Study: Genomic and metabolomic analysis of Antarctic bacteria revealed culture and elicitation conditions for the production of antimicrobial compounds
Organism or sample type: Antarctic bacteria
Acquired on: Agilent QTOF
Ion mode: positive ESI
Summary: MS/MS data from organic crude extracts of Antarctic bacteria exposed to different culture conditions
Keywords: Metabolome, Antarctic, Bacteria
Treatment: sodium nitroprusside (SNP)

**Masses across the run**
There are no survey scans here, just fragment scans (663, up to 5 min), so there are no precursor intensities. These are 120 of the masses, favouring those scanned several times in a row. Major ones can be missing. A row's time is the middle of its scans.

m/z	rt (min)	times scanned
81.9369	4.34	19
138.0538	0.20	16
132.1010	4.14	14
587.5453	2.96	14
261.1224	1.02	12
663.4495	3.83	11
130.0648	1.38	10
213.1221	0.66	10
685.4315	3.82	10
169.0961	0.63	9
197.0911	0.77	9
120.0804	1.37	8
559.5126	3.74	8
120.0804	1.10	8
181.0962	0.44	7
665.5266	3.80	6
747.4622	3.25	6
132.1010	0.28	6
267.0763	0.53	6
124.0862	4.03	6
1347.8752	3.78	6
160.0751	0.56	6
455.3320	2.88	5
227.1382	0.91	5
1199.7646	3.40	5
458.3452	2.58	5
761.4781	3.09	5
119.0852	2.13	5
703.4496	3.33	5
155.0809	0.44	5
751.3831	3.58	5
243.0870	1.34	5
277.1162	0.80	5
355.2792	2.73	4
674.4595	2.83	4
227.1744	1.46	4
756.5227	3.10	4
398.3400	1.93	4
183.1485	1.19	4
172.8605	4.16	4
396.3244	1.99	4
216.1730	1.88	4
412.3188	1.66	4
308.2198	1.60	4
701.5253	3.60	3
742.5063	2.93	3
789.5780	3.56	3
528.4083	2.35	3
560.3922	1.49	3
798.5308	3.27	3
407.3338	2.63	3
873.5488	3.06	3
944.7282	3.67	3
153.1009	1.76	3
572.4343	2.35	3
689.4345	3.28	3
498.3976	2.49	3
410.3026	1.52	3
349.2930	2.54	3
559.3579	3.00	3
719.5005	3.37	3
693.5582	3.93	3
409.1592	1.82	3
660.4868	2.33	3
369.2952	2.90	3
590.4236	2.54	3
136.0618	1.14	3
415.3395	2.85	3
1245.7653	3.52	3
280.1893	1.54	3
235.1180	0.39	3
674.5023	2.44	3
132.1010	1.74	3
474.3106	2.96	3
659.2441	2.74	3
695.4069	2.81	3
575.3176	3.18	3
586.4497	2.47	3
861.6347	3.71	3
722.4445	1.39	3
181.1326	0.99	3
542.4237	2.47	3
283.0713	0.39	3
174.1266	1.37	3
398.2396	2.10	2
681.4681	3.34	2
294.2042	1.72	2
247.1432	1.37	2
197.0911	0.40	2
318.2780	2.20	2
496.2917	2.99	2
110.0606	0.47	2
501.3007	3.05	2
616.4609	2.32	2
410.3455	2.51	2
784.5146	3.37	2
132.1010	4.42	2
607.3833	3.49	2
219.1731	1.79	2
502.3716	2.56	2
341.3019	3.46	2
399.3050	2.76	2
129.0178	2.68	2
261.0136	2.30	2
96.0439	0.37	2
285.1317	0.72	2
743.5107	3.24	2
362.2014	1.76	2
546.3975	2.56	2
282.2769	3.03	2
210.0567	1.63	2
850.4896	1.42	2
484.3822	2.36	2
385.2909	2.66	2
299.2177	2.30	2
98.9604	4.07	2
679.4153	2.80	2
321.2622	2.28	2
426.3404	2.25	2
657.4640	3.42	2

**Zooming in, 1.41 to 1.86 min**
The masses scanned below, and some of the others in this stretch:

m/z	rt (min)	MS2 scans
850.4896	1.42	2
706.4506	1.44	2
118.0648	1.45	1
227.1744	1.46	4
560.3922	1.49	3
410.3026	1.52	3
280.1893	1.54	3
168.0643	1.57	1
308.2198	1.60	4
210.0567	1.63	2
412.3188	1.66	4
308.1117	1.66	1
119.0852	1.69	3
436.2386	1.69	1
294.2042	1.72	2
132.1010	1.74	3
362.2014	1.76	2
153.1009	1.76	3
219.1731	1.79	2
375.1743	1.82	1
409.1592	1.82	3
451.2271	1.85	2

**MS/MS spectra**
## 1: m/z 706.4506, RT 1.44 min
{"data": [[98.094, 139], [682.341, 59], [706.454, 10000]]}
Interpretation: Best ion formula, uncertain: C39H64NO10+. A better scan would help confirm this.

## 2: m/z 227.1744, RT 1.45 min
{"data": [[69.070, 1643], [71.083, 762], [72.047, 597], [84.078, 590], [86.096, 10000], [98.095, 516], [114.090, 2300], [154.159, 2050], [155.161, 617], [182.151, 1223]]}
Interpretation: Ion C12H23N2O2+, likely [M+H]+ of C12H22N2O2; structure open. Estimated probability 0.95. Class: Carboxylic acids and derivatives.
Candidates for C12H22N2O2 [M+H]+, with the chance of each:
- Cyclo(L-leucyl-leucyl), CC(C)CC1NC(=O)C(CC(C)C)NC1=O 0.51
- Cyclo-(Leu-Ile), CCC(C)C1N=C(O)C(CC(C)C)N=C1O 0.04
- not listed 0.45
Fragment ions:
- 69.070 C5H9+ (C7H14N2O2 lost)
- 86.096 C5H12N+ (C7H11NO2 lost)
- 98.095 C6H12N+ (C6H11NO2 lost)
- 114.090 C6H12NO+ (C6H11NO lost)
- 154.159 C10H20N+ (C2H3NO2 lost)
- 182.151 C11H20NO+ (CH3NO lost)

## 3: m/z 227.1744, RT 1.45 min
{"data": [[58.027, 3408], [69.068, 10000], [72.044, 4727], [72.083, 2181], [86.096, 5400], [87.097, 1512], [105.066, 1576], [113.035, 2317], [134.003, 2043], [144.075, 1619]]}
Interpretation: Best ion formula, uncertain: C12H23N2O2+. Some main peaks are unassigned, so the spectrum may be mixed.

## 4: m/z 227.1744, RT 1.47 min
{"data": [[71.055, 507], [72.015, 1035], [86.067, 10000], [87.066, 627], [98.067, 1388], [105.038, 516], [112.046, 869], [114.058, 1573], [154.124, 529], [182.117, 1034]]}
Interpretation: Best ion formula, uncertain: C12H23N2O2+. A better scan would help confirm this. Some main peaks are unassigned, so the spectrum may be mixed.

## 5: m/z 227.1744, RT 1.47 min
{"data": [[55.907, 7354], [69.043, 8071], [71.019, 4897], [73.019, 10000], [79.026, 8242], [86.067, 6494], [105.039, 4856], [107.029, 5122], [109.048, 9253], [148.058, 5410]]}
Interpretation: Ion formula C12H23N2O2+; adduct and structure open. A better scan would help confirm this. Some main peaks are unassigned, so the spectrum may be mixed.

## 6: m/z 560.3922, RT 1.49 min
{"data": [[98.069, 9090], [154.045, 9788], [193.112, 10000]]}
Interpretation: Best ion formula, uncertain: C33H54NO6+. A better scan would help confirm this.

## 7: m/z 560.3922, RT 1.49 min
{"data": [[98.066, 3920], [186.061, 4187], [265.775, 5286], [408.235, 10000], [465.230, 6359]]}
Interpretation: Best ion formula, uncertain: C33H54NO6+. A better scan would help confirm this.

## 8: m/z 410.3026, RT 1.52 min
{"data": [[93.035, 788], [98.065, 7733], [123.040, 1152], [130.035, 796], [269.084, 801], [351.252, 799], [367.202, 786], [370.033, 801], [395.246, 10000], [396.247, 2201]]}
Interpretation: Best ion formula, uncertain: C27H40NO2+. A better scan would help confirm this.

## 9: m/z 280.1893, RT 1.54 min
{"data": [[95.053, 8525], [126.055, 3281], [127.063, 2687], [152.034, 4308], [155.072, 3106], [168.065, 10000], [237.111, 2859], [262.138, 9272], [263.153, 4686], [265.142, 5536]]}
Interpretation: Best ion formula, uncertain: C16H26NO3+. A better scan would help confirm this.

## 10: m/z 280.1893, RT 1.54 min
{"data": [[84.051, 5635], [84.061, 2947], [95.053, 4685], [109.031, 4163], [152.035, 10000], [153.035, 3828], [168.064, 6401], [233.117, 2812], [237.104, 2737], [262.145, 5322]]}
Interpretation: Ion formula C16H26NO3+; adduct and structure open. A better scan would help confirm this. Some main peaks are unassigned, so the spectrum may be mixed.

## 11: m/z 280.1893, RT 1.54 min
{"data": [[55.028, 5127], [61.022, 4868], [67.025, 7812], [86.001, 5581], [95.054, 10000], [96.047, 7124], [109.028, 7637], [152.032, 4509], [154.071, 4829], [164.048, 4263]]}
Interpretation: Ion formula C16H26NO3+; adduct and structure open. A better scan would help confirm this. Some main peaks are unassigned, so the spectrum may be mixed.

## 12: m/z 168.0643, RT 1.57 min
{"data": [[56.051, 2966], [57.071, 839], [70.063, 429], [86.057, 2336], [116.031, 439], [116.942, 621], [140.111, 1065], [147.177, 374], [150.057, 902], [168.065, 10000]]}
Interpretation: Best ion formula, uncertain: C8H10NO3+.

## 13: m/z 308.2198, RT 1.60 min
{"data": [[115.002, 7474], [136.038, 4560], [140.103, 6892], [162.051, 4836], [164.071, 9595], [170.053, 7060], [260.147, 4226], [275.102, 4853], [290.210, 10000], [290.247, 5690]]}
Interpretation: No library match. Formula: undetermined. Losses from the precursor: H2O to 290.210.

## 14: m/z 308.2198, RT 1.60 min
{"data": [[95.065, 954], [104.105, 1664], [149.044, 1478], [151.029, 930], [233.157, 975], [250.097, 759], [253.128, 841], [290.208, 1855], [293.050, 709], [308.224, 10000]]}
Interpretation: Ion formula C18H30NO3+; adduct and structure open. A better scan would help confirm this.

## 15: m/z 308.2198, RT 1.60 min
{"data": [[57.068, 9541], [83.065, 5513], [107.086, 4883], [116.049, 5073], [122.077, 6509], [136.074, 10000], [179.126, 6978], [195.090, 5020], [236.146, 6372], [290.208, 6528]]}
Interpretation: Best ion formula, uncertain: C18H30NO3+. Some main peaks are unassigned, so the spectrum may be mixed.

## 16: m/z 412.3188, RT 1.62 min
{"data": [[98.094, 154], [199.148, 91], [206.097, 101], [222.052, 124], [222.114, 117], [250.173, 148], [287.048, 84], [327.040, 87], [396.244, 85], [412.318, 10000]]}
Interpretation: Ion formula C27H42NO2+; adduct and structure open. A better scan would help confirm this.

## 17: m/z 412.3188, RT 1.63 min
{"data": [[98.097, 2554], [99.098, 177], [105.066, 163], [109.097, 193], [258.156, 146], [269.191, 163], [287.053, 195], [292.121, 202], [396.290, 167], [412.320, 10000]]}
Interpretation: Best ion formula, uncertain: C27H42NO2+. Estimated probability 0.61.
Fragment ions:
- 98.097 C6H12N+
- 269.191 C19H25O+ (C8H17NO lost)
- 396.290 C26H38NO2+ (CH4 lost)
- 412.320 C27H42NO2+ (precursor)

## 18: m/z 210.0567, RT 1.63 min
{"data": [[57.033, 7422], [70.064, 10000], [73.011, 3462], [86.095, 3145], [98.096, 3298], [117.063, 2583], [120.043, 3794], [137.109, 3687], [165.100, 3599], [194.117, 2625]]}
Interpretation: Ion formula C10H12NO2S+; adduct and structure open. A better scan would help confirm this. Some main peaks are unassigned, so the spectrum may be mixed.

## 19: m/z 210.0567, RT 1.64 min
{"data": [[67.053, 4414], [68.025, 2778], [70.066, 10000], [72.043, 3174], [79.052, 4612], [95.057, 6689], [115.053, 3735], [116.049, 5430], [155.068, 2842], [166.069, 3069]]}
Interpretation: Best ion formula, uncertain: C10H12NO2S+. A better scan would help confirm this.

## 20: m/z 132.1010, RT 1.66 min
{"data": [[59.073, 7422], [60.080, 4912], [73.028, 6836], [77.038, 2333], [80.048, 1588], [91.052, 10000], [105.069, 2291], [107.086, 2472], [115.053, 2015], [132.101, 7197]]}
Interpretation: Ion C6H14NO2+, likely [M+H]+ of C6H13NO2; structure open.

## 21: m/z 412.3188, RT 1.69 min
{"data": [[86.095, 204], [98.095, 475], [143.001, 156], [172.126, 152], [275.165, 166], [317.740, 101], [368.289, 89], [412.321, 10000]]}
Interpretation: Ion formula C27H42NO2+; adduct and structure open. A better scan would help confirm this. Estimated probability 0.90.
Fragment ions:
- 86.095 C5H12N+
- 98.095 C6H12N+
- 412.321 C27H42NO2+ (precursor)

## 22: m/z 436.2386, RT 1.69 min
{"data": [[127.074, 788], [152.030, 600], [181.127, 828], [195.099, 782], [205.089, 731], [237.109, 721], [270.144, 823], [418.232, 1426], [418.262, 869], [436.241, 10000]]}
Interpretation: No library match. Formula: undetermined.

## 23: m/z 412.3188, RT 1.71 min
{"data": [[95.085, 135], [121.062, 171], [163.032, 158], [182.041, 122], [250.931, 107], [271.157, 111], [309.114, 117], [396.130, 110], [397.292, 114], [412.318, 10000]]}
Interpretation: Best ion formula, uncertain: C27H42NO2+. A better scan would help confirm this.

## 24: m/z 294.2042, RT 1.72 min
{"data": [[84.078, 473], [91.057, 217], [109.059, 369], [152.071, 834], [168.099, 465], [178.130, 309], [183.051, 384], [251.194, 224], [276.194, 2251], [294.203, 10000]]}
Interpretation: Best ion formula, uncertain: C17H28NO3+. A better scan would help confirm this. Estimated probability 0.80.
Fragment ions:
- 152.071 C8H10NO2+ (C9H18O lost)
- 276.194 C17H26NO2+ (H2O lost)
- 294.203 C17H28NO3+ (precursor)

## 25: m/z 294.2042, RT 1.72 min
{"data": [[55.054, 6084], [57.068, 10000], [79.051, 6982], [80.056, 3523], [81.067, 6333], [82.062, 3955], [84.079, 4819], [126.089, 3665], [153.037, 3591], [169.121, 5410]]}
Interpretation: Best ion formula, uncertain: C17H28NO3+. A better scan would help confirm this. Some main peaks are unassigned, so the spectrum may be mixed.

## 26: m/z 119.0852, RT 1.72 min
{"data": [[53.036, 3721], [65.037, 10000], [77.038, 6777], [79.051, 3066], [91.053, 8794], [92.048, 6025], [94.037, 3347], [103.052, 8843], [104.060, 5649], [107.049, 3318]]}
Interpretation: Ion formula C9H11+; adduct and structure open. Some main peaks are unassigned, so the spectrum may be mixed.

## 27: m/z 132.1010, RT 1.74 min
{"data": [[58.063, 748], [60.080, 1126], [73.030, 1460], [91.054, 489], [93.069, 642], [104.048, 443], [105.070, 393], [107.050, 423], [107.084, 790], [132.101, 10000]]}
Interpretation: Ion C6H14NO2+, likely [M+H]+ of C6H13NO2; structure open.

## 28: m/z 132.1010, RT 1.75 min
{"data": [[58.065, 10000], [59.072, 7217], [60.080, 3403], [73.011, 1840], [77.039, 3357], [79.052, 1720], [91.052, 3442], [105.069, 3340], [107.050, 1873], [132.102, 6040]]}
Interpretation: Ion C6H14NO2+, likely [M+H]+ of C6H13NO2; structure open.

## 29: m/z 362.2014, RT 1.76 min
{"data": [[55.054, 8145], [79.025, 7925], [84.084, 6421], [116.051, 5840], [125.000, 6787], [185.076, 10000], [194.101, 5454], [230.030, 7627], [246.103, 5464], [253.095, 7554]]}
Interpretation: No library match. Formula: undetermined. Low-mass fragments fit 55.054 C4H7+.

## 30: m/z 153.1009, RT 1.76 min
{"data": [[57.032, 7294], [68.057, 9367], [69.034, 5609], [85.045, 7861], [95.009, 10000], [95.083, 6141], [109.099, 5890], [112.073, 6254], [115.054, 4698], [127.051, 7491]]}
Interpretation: Best ion formula, uncertain: C8H13N2O+. A better scan would help confirm this. Some main peaks are unassigned, so the spectrum may be mixed.

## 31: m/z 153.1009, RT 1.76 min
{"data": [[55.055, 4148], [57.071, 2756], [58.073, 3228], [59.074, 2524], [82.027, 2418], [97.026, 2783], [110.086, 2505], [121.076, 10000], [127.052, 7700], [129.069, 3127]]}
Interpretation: Best ion formula, uncertain: C8H13N2O+. A better scan would help confirm this.

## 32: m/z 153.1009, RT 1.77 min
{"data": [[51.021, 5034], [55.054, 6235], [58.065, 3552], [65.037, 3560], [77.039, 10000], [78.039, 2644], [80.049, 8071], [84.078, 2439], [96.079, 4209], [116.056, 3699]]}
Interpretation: Best ion formula, uncertain: C8H13N2O+. Estimated probability 0.64.
Candidates for C8H12N2O [M+H]+, with the chance of each:
- 3-hydroxyquinuclidine-3-carbonitrile, N#CC1(O)CN2CCC1CC2 0.17
- not listed 0.83
Fragment ions:
- 55.054 C4H7+ (C4H6N2O lost)
- 58.065 C3H8N+ (C5H5NO lost)
- 65.037 C5H5+ (C3H8N2O lost)
- 77.039 C6H5+ (C2H8N2O lost)
- 80.049 C5H6N+ (C3H7NO lost)

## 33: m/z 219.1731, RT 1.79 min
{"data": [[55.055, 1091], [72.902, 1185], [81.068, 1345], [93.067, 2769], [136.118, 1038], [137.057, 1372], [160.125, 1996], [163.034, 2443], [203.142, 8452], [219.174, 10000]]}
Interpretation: Best ion formula, uncertain: C15H23O+. Estimated probability 0.87.
Candidates for C15H22O [M+H]+, with the chance of each:
- Solavetivone, C=C(C)C1CCC2(C1)C(C)=CC(=O)CC2C 0.07
- beta-Vetivone, CC1=CC(=O)CC(C)C12CCC(=C(C)C)C2 0.04
- alpha-Vetivone, CC(C)=C1CCC2=CC(=O)CC(C)C2(C)C1 0.03
- not listed 0.86
Fragment ions:
- 55.055 C4H7+ (C11H16O lost)
- 81.068 C6H9+ (C9H14O lost)
- 203.142 C14H19O+ (CH4 lost)
- 219.174 C15H23O+ (precursor)

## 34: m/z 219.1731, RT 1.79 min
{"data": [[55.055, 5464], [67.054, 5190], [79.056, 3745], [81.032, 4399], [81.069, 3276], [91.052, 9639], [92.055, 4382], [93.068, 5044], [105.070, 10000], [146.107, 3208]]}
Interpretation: Ion formula C15H23O+; adduct and structure open. Some main peaks are unassigned, so the spectrum may be mixed.

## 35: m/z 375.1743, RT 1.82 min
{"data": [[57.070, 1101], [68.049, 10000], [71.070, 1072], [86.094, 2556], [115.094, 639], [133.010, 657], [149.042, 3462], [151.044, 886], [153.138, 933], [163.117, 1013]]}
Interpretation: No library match. Formula: undetermined. Low-mass fragments fit 57.070 C4H9+.

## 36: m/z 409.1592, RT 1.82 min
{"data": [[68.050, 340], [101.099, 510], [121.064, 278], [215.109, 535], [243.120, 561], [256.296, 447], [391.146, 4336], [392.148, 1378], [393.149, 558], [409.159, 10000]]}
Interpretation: Best ion formula, uncertain: C22H26NaO6+. A better scan would help confirm this. Estimated probability 0.71.
Fragment ions:
- 121.064 C8H9O+
- 391.146 C22H24NaO5+ (H2O lost)
- 409.159 C22H26NaO6+ (precursor)

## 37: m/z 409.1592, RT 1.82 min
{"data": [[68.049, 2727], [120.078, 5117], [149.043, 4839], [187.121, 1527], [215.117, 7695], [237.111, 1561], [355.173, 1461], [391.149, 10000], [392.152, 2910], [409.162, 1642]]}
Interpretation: Best ion formula, uncertain: C22H26NaO6+. A better scan would help confirm this. Estimated probability 0.71.
Fragment ions:
- 149.043 C5H9O5+
- 391.149 C22H24NaO5+ (H2O lost)
- 409.162 C22H26NaO6+ (precursor)

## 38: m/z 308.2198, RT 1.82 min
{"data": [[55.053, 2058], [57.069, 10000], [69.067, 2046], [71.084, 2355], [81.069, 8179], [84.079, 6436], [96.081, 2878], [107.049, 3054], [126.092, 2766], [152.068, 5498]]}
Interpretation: Best ion formula, uncertain: C18H30NO3+. A better scan would help confirm this. Estimated probability 0.75.
Fragment ions:
- 55.053 C4H7+
- 57.069 C4H9+
- 71.084 C5H11+
- 81.069 C6H9+
- 84.079 C5H10N+
- 96.081 C6H10N+
- 107.049 C7H7O+
- 126.092 C7H12NO+ (C11H18O2 lost)

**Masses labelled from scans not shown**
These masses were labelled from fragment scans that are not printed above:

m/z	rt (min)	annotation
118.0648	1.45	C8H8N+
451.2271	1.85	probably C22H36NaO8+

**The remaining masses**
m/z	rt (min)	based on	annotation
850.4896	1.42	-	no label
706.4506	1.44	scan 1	tentatively C39H64NO10+
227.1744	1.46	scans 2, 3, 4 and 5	probably C12H22N2O2 [M+H]+
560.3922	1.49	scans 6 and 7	tentatively C33H54NO6+
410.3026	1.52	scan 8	tentatively C27H40NO2+
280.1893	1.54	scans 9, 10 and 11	tentatively C16H26NO3+
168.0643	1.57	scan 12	tentatively C8H10NO3+
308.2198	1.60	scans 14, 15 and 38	probably C18H30NO3+
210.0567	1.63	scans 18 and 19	probably C10H12NO2S+ (the spectrum may be mixed)
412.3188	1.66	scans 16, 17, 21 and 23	probably C27H42NO2+
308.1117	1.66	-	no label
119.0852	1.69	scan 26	probably C9H11+ (the spectrum may be mixed)
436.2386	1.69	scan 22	no label
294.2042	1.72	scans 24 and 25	tentatively C17H28NO3+
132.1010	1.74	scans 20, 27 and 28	probably C6H13NO2 [M+H]+
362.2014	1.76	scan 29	no label
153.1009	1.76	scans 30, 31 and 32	tentatively C8H13N2O+ (the spectrum may be mixed)
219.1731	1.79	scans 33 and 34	tentatively C15H23O+
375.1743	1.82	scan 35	no label
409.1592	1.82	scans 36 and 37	tentatively C22H26NaO6+